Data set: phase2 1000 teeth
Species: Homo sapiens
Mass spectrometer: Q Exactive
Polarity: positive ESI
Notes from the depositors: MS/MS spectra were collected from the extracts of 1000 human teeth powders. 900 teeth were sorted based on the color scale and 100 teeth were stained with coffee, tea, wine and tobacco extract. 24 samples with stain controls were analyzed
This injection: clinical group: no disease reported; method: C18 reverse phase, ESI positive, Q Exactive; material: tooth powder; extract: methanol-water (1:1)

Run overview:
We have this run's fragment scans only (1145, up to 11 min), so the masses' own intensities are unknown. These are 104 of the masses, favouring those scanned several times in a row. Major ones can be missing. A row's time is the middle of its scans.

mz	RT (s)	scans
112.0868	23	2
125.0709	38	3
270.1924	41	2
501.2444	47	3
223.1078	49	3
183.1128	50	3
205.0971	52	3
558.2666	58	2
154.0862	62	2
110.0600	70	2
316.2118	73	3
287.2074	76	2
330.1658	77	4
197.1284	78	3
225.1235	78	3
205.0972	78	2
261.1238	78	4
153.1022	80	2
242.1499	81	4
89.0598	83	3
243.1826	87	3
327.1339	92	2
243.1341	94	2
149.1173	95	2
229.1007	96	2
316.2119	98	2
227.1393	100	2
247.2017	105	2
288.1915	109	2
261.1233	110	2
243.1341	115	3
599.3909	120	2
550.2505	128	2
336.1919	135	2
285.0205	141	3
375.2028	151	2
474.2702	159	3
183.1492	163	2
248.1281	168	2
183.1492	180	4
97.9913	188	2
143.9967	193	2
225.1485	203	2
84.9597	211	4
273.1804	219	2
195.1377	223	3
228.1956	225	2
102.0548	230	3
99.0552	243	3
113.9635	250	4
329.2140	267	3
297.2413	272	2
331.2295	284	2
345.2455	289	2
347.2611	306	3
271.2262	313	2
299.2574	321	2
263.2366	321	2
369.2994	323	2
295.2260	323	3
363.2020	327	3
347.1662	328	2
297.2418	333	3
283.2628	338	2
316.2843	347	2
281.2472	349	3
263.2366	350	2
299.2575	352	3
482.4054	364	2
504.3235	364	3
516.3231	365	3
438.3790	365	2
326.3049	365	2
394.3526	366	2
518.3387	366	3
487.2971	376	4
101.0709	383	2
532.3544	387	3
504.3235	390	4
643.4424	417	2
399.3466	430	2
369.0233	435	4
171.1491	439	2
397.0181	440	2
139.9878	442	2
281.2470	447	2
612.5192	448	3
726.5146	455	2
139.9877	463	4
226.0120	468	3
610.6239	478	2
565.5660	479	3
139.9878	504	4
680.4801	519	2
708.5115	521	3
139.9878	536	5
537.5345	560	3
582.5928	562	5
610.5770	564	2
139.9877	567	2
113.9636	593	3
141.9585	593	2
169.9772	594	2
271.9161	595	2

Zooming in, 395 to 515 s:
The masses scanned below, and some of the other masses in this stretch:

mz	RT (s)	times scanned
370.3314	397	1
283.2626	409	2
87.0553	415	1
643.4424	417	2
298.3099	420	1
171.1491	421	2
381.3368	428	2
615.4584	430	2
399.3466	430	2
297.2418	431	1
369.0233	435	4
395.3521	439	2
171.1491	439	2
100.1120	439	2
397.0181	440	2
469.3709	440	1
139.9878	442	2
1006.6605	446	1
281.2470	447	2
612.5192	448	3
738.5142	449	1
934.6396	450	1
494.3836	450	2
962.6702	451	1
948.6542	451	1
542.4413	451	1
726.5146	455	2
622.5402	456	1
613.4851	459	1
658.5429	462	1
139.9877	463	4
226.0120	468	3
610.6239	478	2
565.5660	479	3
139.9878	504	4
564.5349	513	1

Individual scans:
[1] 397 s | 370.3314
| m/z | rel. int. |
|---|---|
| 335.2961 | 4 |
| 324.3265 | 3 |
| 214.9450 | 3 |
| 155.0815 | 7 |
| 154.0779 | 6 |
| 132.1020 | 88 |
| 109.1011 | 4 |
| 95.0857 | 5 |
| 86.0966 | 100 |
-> Likely formula C22H43NO3 ([M+H]+, ion C22H44NO3+). Confidence 0.99.
Peak assignments: 86.0966: C5H12N+; 95.0857: C7H11+; 109.1011: C8H13+; 132.1020: C6H14NO2+

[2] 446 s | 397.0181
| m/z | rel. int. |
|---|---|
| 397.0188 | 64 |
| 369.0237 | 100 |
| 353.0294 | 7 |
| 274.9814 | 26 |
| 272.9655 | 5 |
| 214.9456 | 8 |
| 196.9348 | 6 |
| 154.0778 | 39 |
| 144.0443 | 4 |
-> Mass differences fit CO to 369.0237. Tentative formulas, best first: C19H14BrN2O3+, score 0.13.

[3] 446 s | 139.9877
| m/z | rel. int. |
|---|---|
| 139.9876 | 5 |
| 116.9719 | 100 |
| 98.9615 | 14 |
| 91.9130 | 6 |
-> Likely inorganic or metal-containing ion. A better scan would help confirm this. Confidence 0.78.

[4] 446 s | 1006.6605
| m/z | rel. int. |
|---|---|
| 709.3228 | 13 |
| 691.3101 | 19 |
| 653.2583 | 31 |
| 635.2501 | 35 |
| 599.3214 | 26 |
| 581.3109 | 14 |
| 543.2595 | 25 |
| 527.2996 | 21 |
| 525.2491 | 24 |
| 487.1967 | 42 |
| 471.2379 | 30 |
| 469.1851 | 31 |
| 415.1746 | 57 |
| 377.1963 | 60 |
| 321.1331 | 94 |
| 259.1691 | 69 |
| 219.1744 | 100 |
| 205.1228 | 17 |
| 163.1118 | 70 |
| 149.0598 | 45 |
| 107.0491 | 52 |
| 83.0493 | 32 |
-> Best ion formula, uncertain: C59H92NO12+. Confidence 0.58.
Ranked candidates for C59H88O12 [M+NH4]+: CC(C)(C)c1cc(CCC(=O)OCC(COC(=O)CCO)(COC(=O)CCc2cc(C(C)(C)C)c(O)c(C(C)(C)C)c2)COC(=O)CCc2cc(C(C)(C)C)c(O)c(C(C)(C)C)c2)cc(C(C)(C)C)c1O (in silico), p=0.10; other, p=0.90
Peak assignments: 83.0493: C5H7O+; 107.0491: C7H7O+; 149.0598: C9H9O2+; 163.1118: C11H15O+; 205.1228: C13H17O2+; 219.1744: C15H23O+; 259.1691: C17H23O2+; 321.1331: C17H21O6+; 377.1963: C21H29O6+; 415.1746: C23H27O7+; 469.1851: C26H29O8+; 471.2379: C27H35O7+; 487.1967: C26H31O9+; 581.3109: C34H45O8+; 599.3214: C34H47O9+; 653.2583: C35H41O12+; 709.3228: C39H49O12+

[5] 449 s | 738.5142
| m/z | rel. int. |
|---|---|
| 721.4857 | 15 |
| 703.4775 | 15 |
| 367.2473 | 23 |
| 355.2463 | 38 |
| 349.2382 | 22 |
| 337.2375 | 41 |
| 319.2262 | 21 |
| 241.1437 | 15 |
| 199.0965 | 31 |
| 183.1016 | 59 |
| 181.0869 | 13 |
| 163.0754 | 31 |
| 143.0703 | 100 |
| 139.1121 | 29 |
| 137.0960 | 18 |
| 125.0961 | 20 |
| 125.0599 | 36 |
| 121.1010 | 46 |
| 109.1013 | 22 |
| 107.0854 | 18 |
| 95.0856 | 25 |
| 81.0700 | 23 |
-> Ion formula C41H72NO10+; adduct and structure open. Confidence 0.93.
Peak assignments: 81.0700: C6H9+; 95.0856: C7H11+; 107.0854: C8H11+; 109.1013: C8H13+; 121.1010: C9H13+; 125.0599: C7H9O2+; 125.0961: C8H13O+; 137.0960: C9H13O+; 139.1121: C9H15O+; 143.0703: C7H11O3+; 163.0754: C10H11O2+; 183.1016: C10H15O3+; 199.0965: C10H15O4+; 241.1437: C13H21O4+; 319.2262: C20H31O3+; 337.2375: C20H33O4+; 349.2382: C21H33O4+; 355.2463: C20H35O5+; 367.2473: C21H35O5+; 703.4775: C41H67O9+ (H2O + NH3 lost); 721.4857: C41H69O10+ (NH3 lost)

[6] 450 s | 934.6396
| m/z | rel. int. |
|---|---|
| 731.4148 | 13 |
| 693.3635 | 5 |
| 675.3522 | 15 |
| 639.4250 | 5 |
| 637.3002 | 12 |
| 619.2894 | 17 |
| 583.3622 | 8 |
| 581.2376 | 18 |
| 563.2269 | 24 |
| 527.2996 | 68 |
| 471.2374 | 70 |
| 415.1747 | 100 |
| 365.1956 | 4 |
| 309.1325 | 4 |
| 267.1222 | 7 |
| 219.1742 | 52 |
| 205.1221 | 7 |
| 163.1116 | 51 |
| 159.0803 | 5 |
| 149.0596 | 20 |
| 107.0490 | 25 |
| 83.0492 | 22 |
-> [M+NH4]+ of C56H84O10, probably CC(C)(C)c1cc(CCC(=O)OCC(CO)(COC(=O)CCc2cc(C(C)(C)C)c(O)c(C(C)(C)C)c2)COC(=O)CCc2cc(C(C)(C)C)c(O)c(C(C)(C)C)c2)cc(C(C)(C)C)c1O. Confidence 0.75.
Ranked candidates for C56H84O10 [M+NH4]+: CC(C)(C)c1cc(CCC(=O)OCC(CO)(COC(=O)CCc2cc(C(C)(C)C)c(O)c(C(C)(C)C)c2)COC(=O)CCc2cc(C(C)(C)C)c(O)c(C(C)(C)C)c2)cc(C(C)(C)C)c1O, p=0.75; other, p=0.25
Peak assignments: 83.0492: C5H7O+; 107.0490: C7H7O+ hydroxybenzyl; 149.0596: C9H9O2+; 159.0803: C11H11O+; 163.1116: C11H15O+; 205.1221: C13H17O2+; 219.1742: C15H23O+; 267.1222: C14H19O5+; 309.1325: C16H21O6+; 365.1956: C20H29O6+; 415.1747: C23H27O7+; 471.2374: C27H35O7+; 527.2996: C31H43O7+; 581.2376: C32H37O10+; 583.3622: C35H51O7+; 637.3002: C36H45O10+; 639.4250: C39H59O7+; 693.3635: C40H53O10+

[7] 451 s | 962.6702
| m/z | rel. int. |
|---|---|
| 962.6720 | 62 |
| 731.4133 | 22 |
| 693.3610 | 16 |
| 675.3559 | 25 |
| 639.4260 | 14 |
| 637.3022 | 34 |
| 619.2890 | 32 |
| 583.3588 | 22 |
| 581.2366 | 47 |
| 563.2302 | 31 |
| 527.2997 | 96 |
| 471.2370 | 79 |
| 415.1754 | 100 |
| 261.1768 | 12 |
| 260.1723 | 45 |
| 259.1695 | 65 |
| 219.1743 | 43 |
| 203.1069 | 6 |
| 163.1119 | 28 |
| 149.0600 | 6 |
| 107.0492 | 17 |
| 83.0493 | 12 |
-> Fragments with one fitting formula: 163.1119 C11H15O+, 107.0492 C7H7O+, 83.0493 C5H7O+.

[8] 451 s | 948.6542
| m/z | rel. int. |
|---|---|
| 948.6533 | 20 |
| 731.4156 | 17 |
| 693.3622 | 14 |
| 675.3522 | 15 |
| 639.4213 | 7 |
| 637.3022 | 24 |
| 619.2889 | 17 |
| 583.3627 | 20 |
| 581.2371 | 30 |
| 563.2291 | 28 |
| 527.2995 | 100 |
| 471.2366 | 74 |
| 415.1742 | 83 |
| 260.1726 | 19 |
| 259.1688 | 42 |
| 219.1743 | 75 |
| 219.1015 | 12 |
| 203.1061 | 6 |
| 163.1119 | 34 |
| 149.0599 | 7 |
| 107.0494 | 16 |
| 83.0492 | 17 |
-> Fragments with one fitting formula: 163.1119 C11H15O+, 107.0494 C7H7O+, 83.0492 C5H7O+.

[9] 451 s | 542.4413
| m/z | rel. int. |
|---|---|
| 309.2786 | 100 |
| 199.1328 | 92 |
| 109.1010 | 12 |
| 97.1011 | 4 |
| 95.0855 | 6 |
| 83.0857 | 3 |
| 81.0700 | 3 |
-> Best ion formula, uncertain: C31H60NO6+. Confidence 0.78. Class: Fatty Acyls.
Peak assignments: 95.0855: C7H11+; 109.1010: C8H13+; 199.1328: C11H19O3+; 309.2786: C20H37O2+

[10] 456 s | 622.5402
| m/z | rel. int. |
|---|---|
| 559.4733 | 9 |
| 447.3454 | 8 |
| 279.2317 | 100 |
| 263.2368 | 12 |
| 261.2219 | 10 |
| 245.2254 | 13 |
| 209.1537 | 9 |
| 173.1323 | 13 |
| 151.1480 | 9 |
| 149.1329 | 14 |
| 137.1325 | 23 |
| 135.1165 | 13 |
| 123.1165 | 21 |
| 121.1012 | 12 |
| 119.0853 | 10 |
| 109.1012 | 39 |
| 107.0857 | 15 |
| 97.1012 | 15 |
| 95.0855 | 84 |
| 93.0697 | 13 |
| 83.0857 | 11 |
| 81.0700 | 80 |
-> Best ion formula, uncertain: C38H72NO5+.
Peak assignments: 81.0700: C6H9+; 83.0857: C6H11+; 93.0697: C7H9+; 95.0855: C7H11+; 97.1012: C7H13+; 107.0857: C8H11+; 109.1012: C8H13+; 119.0853: C9H11+; 121.1012: C9H13+; 123.1165: C9H15+; 135.1165: C10H15+; 137.1325: C10H17+; 149.1329: C11H17+; 151.1480: C11H19+; 173.1323: C13H17+; 209.1537: C13H21O2+; 245.2254: C18H29+; 261.2219: C18H29O+; 263.2368: C18H31O+; 279.2317: C18H31O2+; 559.4733: C36H63O4+

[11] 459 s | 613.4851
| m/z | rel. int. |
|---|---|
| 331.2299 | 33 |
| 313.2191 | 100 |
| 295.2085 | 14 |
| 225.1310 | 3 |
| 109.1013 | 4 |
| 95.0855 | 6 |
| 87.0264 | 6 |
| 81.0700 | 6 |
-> Best ion formula, uncertain: C39H65O5+. A better scan would help confirm this.

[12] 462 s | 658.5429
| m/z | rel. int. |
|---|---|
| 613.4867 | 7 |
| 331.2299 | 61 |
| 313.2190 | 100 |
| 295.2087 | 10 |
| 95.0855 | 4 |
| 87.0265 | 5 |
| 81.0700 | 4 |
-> Tentative formulas, best first: C38H76NO5S+, score 0.24.

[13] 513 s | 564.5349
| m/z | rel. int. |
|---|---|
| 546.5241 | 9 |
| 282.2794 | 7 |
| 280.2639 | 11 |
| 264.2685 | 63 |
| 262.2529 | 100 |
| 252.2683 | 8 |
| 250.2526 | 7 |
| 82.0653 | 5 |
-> Level 3: Cer 36:2;O2 | C36H69NO3 | [M+H]+.
Peak assignments: 82.0653: C5H8N+; 250.2526: C17H32N+; 252.2683: C17H34N+; 262.2529: C18H32N+; 264.2685: C18H34N+; 280.2639: C18H34NO+; 282.2794: C18H36NO+; 546.5241: C36H68NO2+ (H2O lost)

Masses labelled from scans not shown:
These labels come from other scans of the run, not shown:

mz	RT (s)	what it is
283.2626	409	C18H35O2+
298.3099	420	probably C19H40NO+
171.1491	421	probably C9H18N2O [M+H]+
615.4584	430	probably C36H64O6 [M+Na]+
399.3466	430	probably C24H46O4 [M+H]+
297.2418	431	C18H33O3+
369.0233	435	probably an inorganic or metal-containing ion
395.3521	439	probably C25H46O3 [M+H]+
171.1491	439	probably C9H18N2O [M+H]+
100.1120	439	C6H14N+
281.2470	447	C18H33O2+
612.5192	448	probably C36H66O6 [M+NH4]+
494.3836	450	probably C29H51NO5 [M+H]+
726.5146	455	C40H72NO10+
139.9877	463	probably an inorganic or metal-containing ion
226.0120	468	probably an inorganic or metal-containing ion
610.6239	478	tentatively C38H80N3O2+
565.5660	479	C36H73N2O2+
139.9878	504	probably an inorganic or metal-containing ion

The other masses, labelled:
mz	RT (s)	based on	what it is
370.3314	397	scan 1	probably C22H43NO3 [M+H]+
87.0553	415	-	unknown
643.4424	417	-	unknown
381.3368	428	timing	probably [M+H-H2O]+ of the molecule that gives 399.3466 (C24H46O4)
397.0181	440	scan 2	unknown
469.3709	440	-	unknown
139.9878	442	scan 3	probably an inorganic or metal-containing ion
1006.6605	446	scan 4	tentatively C59H92NO12+
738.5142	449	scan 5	C41H72NO10+
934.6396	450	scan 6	likely CC(C)(C)c1cc(CCC(=O)OCC(CO)(COC(=O)CCc2cc(C(C)(C)C)c(O)c(C(C)(C)C)c2)COC(=O)CCc2cc(C(C)(C)C)c(O)c(C(C)(C)C)c2)cc(C(C)(C)C)c1O, C56H84O10 [M+NH4]+, usually a lab contaminant
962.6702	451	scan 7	unknown
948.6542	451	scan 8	unknown
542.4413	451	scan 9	tentatively C31H60NO6+
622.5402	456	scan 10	tentatively C38H72NO5+
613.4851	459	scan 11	tentatively C39H65O5+
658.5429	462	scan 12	unknown
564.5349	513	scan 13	Cer 36:2;O2, C36H69NO3 [M+H]+

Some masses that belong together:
- At 430 s, 2 masses probably come from one molecule, C24H46O4: 399.3466 [M+H]+ and 381.3368 [M+H-H2O]+.